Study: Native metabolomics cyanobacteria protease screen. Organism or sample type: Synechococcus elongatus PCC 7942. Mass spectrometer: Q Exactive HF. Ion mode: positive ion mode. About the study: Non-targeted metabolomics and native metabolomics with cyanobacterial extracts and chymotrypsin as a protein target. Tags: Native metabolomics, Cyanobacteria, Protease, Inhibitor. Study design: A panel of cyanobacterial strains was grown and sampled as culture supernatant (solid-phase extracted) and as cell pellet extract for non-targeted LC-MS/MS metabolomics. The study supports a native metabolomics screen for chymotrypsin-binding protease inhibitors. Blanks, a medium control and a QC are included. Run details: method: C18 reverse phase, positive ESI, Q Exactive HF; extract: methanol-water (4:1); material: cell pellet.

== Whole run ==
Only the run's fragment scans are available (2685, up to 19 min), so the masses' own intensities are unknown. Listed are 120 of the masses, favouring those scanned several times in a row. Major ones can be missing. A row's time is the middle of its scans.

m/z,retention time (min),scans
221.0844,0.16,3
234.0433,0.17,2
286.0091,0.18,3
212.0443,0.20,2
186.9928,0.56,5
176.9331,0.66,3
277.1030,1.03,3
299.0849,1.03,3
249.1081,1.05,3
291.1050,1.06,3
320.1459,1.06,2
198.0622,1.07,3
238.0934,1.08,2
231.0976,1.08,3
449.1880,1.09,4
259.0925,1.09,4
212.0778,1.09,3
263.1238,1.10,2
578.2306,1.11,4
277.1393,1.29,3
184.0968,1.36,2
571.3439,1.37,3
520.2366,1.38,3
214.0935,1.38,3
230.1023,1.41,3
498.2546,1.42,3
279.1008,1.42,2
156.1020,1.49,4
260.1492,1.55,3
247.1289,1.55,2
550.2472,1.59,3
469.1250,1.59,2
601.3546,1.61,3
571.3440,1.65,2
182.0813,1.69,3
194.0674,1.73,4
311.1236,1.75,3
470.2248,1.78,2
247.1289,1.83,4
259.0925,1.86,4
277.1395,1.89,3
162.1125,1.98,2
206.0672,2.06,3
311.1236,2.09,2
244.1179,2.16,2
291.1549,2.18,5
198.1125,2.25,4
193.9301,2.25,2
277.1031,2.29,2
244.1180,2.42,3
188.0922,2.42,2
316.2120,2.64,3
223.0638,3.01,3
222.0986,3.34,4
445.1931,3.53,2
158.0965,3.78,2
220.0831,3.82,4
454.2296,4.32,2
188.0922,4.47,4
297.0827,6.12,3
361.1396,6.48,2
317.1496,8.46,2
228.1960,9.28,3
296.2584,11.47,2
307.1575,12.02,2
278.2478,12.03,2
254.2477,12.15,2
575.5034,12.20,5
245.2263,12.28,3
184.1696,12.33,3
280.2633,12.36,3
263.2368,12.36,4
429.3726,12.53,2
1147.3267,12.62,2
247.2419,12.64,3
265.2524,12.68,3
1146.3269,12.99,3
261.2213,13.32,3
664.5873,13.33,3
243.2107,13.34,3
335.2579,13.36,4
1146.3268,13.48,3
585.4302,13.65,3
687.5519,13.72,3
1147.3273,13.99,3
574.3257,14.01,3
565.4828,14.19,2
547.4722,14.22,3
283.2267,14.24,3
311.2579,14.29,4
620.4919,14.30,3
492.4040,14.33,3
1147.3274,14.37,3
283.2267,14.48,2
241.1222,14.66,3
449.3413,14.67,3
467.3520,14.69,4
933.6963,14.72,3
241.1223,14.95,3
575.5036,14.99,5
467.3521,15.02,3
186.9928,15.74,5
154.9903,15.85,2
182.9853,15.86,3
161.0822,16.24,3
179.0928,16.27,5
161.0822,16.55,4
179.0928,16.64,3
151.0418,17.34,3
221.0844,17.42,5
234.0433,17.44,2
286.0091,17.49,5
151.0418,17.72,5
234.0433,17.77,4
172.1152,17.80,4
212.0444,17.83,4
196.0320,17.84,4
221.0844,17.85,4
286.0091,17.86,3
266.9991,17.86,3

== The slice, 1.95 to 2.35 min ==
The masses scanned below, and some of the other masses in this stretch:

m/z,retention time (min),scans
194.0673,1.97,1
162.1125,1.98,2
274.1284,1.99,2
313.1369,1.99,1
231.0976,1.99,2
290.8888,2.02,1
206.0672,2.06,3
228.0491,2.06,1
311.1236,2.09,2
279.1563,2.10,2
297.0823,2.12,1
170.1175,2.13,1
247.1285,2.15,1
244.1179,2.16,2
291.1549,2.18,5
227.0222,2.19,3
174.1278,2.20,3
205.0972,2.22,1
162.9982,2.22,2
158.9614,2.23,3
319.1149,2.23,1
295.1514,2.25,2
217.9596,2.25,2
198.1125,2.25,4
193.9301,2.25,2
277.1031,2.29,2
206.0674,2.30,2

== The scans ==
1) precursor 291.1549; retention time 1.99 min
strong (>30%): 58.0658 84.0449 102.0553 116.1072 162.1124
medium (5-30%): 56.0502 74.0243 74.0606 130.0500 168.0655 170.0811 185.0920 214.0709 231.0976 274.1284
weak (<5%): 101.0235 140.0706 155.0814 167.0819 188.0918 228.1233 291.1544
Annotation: Likely formula C12H22N2O6 ([M+H]+, ion C12H23N2O6+). Confidence 0.99. Class: Carboxylic acids and derivatives.
Candidates for C12H22N2O6 [M+H]+, with the chance of each:
CCCOCCC(NC(=O)CCC(N)C(=O)O)C(=O)O (in silico), p=16%
other, p=84%
Assigned peaks:
56.0502: C3H6N+
58.0658: C3H8N+
74.0243: C2H4NO2+
74.0606: C3H8NO+
84.0449: C4H6NO+
102.0553: C4H8NO2+
116.1072: C6H14NO+
130.0500: C5H8NO3+
162.1124: C7H16NO3+
170.0811: C8H12NO3+
185.0920: C8H13N2O3+
188.0918: C8H14NO4+
214.0709: C9H12NO5+
231.0976: C9H15N2O5+
274.1284: C12H20NO6+
291.1544: precursor

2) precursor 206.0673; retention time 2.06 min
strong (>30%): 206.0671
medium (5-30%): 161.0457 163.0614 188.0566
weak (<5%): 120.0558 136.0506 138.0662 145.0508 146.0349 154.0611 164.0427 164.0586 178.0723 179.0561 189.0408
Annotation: The ion is C8H8N5O2+. Confidence 1.00. Class: Pteridines and derivatives.
Assigned peaks:
120.0558: C6H6N3+
136.0506: C6H6N3O+
138.0662: C6H8N3O+
145.0508: C7H5N4+
161.0457: C7H5N4O+
163.0614: C7H7N4O+
178.0723: C7H8N5O+
179.0561: C7H7N4O2+
188.0566: C8H6N5O+
189.0408: C8H5N4O2+
206.0671: precursor

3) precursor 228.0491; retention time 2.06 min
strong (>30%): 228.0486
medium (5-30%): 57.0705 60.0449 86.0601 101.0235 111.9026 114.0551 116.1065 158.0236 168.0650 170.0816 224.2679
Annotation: The ion is C8H7N5NaO2+. Another ion of the same compound would help confirm this.

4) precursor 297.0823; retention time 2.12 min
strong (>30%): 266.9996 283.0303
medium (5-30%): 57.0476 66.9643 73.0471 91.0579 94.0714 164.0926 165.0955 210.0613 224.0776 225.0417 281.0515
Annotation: Reads as iron adduct ion (FeC10H25O4S+). Confidence 0.68.

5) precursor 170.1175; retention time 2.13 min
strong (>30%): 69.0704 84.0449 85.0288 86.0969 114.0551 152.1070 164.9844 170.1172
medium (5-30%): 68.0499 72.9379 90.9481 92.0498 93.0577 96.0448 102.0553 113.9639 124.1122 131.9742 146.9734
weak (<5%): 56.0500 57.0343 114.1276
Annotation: The ion is C9H16NO2+. Confidence 0.96.
Assigned peaks:
68.0499: C4H6N+
69.0704: C5H9+
84.0449: C4H6NO+
85.0288: C4H5O2+
86.0969: C5H12N+
92.0498: C6H6N+
93.0577: C6H7N+•
96.0448: C5H6NO+
102.0553: C4H8NO2+
114.0551: C5H8NO2+
114.1276: C7H16N+
124.1122: C8H14N+
152.1070: C9H14NO+
170.1172: precursor

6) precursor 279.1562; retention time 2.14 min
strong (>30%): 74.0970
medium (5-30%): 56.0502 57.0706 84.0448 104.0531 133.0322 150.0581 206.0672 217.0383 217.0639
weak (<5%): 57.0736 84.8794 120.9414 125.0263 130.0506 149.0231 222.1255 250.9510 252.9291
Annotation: Small ions: 84.0448 C4H6NO+, 74.0970 C4H12N+. Commonly read as 84.0448 (glutamate or glutamine fragment), though other structures fit. Tentative formulas, best first: C12H27N2OS2+ 0.18. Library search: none.

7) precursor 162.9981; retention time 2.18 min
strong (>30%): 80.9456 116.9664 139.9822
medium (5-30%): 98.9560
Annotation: Reads as inorganic or metal-containing ion. Confidence 0.80.

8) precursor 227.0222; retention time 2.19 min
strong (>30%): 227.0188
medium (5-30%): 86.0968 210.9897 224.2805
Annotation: Reads as inorganic or metal-containing ion. This scan alone may not settle the call. Confidence 0.78.

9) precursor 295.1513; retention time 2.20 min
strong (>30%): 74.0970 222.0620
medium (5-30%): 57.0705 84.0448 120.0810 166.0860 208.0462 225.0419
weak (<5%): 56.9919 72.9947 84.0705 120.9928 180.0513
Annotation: Small ions: 120.0810 C8H10N+, 84.0448 C4H6NO+, 74.0970 C4H12N+, 57.0705 C4H9+. Commonly read as 120.0810 (phenylalanine immonium), though other structures fit. No confident formula. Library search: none.

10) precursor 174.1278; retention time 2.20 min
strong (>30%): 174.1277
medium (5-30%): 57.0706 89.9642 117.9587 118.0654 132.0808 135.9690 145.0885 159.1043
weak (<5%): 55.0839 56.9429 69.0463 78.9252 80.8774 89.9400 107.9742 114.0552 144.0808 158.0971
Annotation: [M+H]+ of C12H15N; best candidate, uncertain: 2,2,4-Trimethyl-1,2-dihydroquinoline, CC1=CC(C)(C)Nc2ccccc21. Confidence 0.64.
Candidates for C12H15N [M+H]+, with the chance of each:
2,2,4-Trimethyl-1,2-dihydroquinoline, CC1=CC(C)(C)Nc2ccccc21, p=64%
3-tert-butyl-1H-indole, CC(C)(C)c1c[nH]c2ccccc12, p=6%
2-tert-butyl-3H-indole, CC(C)(C)C1=Nc2ccccc2C1, p=4%
other, p=26%
Assigned peaks:
57.0706: C4H9+
118.0654: C8H8N+
132.0808: C9H10N+
144.0808: C10H10N+
145.0885: C10H11N+•
158.0971: C11H12N+
159.1043: C11H13N+•
174.1277: precursor

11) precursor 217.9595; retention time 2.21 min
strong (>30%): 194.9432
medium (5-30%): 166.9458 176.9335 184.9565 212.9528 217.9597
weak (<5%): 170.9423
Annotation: Reads as inorganic or metal-containing ion. Confidence 0.80.

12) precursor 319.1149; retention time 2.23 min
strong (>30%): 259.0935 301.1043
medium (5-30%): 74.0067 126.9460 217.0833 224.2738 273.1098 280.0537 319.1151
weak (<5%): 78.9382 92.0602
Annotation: Ion formula probably C15H20NaO6+. Confidence 0.72.
Assigned peaks:
217.0833: C11H14NaO3+
273.1098: C14H18NaO4+
301.1043: C15H18NaO5+
319.1151: precursor

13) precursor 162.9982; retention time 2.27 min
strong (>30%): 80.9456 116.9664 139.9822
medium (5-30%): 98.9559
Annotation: Reads as inorganic or metal-containing ion. Confidence 0.80.

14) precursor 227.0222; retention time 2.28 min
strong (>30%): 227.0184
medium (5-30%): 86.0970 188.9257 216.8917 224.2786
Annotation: Reads as inorganic or metal-containing ion. This scan alone may not settle the call. Confidence 0.78.

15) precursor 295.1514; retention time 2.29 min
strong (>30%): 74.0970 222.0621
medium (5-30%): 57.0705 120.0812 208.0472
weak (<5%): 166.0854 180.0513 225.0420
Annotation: Small ions: 120.0812 C8H10N+, 74.0970 C4H12N+, 57.0705 C4H9+. No confident formula. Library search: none.

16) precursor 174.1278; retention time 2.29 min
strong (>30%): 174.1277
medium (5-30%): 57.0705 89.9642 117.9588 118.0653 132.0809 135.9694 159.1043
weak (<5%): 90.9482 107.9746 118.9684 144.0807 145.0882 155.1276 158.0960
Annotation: [M+H]+ of C12H15N; best candidate, uncertain: 2,2,4-Trimethyl-1,2-dihydroquinoline, CC1=CC(C)(C)Nc2ccccc21. Confidence 0.65.
Candidates for C12H15N [M+H]+, with the chance of each:
2,2,4-Trimethyl-1,2-dihydroquinoline, CC1=CC(C)(C)Nc2ccccc21, p=65%
3-tert-butyl-1H-indole, CC(C)(C)c1c[nH]c2ccccc12, p=6%
2-tert-butyl-3H-indole, CC(C)(C)C1=Nc2ccccc2C1, p=4%
other, p=25%
Assigned peaks:
57.0705: C4H9+
118.0653: C8H8N+
132.0809: C9H10N+
144.0807: C10H10N+
145.0882: C10H11N+•
158.0960: C11H12N+
159.1043: C11H13N+•
174.1277: precursor

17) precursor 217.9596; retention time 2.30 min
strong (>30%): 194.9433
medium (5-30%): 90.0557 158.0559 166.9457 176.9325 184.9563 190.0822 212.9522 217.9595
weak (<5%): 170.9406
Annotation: Reads as inorganic or metal-containing ion. Confidence 0.80.

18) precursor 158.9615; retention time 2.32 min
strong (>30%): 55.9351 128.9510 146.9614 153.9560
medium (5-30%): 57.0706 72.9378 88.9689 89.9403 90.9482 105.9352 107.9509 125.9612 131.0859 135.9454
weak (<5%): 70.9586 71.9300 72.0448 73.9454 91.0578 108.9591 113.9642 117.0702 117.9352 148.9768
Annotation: Reads as salt cluster ion. Confidence 0.80.

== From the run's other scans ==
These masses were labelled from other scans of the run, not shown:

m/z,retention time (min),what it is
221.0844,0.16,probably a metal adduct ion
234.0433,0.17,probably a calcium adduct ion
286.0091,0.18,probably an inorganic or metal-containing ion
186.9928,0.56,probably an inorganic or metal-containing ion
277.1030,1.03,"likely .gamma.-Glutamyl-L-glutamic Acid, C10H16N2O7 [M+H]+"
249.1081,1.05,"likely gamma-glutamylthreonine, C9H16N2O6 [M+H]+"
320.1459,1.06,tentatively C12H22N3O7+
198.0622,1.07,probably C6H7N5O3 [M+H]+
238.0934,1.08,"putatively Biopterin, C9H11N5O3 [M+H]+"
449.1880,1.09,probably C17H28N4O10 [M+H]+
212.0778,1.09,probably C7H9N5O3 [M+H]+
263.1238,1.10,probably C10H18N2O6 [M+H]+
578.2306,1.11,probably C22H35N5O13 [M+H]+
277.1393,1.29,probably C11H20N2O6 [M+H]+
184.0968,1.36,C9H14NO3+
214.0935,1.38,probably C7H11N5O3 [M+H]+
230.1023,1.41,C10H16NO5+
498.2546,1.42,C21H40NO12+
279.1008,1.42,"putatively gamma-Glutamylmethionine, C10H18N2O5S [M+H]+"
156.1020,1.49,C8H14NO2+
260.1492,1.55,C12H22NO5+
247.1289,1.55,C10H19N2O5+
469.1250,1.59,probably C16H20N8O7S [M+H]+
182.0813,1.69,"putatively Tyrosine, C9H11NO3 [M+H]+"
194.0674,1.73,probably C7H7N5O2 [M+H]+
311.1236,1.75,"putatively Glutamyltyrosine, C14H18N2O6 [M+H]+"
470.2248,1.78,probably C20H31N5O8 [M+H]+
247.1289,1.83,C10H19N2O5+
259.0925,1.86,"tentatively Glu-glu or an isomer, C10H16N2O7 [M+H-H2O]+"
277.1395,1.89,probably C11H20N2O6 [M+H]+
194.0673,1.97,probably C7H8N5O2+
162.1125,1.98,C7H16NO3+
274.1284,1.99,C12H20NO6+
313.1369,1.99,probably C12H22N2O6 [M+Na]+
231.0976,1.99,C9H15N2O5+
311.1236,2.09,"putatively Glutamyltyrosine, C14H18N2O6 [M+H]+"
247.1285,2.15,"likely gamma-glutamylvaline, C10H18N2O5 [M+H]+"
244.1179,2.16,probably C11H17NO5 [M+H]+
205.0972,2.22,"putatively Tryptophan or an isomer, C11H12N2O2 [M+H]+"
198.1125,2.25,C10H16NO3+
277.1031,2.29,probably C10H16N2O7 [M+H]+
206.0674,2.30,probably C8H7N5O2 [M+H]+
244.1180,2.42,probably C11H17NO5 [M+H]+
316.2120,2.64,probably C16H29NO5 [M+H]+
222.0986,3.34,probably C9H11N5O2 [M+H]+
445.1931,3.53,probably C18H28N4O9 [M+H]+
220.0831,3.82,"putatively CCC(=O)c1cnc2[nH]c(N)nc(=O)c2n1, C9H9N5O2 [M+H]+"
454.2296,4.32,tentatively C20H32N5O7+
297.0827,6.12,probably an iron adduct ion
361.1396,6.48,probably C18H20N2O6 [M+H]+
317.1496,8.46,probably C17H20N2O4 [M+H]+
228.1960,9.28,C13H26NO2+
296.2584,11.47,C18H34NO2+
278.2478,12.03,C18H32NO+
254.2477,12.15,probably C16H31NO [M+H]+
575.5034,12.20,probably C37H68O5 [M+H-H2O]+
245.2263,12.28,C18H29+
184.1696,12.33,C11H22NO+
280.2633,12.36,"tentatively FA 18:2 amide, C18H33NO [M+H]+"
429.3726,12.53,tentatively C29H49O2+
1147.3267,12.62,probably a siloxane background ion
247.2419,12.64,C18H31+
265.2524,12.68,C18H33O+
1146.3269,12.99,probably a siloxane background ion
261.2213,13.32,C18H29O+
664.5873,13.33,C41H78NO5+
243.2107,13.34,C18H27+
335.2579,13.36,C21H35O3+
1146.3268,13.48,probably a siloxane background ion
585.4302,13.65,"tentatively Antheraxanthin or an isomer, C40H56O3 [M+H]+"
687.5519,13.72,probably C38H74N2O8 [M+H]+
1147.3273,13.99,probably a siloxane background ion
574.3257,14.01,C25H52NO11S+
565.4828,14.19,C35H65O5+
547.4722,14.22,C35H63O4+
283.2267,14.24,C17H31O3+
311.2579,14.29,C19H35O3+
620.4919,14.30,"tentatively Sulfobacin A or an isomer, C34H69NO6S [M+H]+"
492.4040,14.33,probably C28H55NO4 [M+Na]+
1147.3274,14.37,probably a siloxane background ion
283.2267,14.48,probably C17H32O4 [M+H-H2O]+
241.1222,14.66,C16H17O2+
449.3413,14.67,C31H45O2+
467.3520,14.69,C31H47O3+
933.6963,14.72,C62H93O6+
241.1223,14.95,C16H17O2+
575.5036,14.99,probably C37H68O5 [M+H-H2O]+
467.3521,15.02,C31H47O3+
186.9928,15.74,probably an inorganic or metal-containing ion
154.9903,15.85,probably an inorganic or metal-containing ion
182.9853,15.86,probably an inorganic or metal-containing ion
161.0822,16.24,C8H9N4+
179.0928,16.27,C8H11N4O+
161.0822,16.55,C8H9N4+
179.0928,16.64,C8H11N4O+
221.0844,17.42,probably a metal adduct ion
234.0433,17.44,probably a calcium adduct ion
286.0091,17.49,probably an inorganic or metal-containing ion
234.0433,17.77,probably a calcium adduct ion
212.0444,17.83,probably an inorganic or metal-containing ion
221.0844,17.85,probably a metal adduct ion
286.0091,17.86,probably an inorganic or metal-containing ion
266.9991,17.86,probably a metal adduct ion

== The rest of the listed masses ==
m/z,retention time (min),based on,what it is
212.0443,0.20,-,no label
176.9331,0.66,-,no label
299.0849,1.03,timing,probably [M+Na]+ of the molecule that gives 277.1030 (likely .gamma.-Glutamyl-L-glutamic Acid)
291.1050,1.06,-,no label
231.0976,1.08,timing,probably [M+H-H2O]+ of the molecule that gives 249.1081 (likely gamma-glutamylthreonine)
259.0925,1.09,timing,probably [M+H-H2O]+ of the molecule that gives 277.1030 (likely .gamma.-Glutamyl-L-glutamic Acid)
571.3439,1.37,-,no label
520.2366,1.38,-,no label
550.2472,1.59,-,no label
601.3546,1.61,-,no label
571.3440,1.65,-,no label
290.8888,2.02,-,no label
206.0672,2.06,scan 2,C8H8N5O2+
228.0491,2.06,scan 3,probably C8H7N5NaO2+
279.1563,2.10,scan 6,no label
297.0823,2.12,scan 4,probably an iron adduct ion
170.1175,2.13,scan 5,C9H16NO2+
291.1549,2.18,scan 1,probably C12H22N2O6 [M+H]+
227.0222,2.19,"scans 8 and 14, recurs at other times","probably an inorganic or metal-containing ion (perhaps background, or a peak's tail)"
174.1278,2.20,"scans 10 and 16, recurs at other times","tentatively 2,2,4-Trimethyl-1,2-dihydroquinoline, C12H15N [M+H]+, usually a lab contaminant (perhaps background, or a peak's tail)"
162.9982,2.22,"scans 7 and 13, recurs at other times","probably an inorganic or metal-containing ion (perhaps background, or a peak's tail)"
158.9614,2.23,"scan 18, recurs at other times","probably a salt cluster ion (perhaps background, or a peak's tail)"
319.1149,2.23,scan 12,tentatively C15H20NaO6+
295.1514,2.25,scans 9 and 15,no label
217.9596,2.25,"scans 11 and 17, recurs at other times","probably an inorganic or metal-containing ion (perhaps background, or a peak's tail)"
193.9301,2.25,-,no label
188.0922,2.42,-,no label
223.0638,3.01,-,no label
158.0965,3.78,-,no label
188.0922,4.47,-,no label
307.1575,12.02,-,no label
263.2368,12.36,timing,probably [M+H-NH3]+ of the molecule that gives 280.2633 (tentatively FA 18:2 amide)
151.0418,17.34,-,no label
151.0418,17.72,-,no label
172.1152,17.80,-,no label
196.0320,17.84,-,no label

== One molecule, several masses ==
- At 1.03 min, 3 masses probably come from one molecule, likely .gamma.-Glutamyl-L-glutamic Acid (C10H16N2O7): 277.1030 [M+H]+, 299.0849 [M+Na]+ and 259.0925 [M+H-H2O]+.
- At 1.05 min, 2 masses probably come from one molecule, likely gamma-glutamylthreonine (C9H16N2O6): 249.1081 [M+H]+ and 231.0976 [M+H-H2O]+.
- At 12.36 min, 2 masses probably come from one molecule, tentatively FA 18:2 amide (C18H33NO): 280.2633 [M+H]+ and 263.2368 [M+H-NH3]+.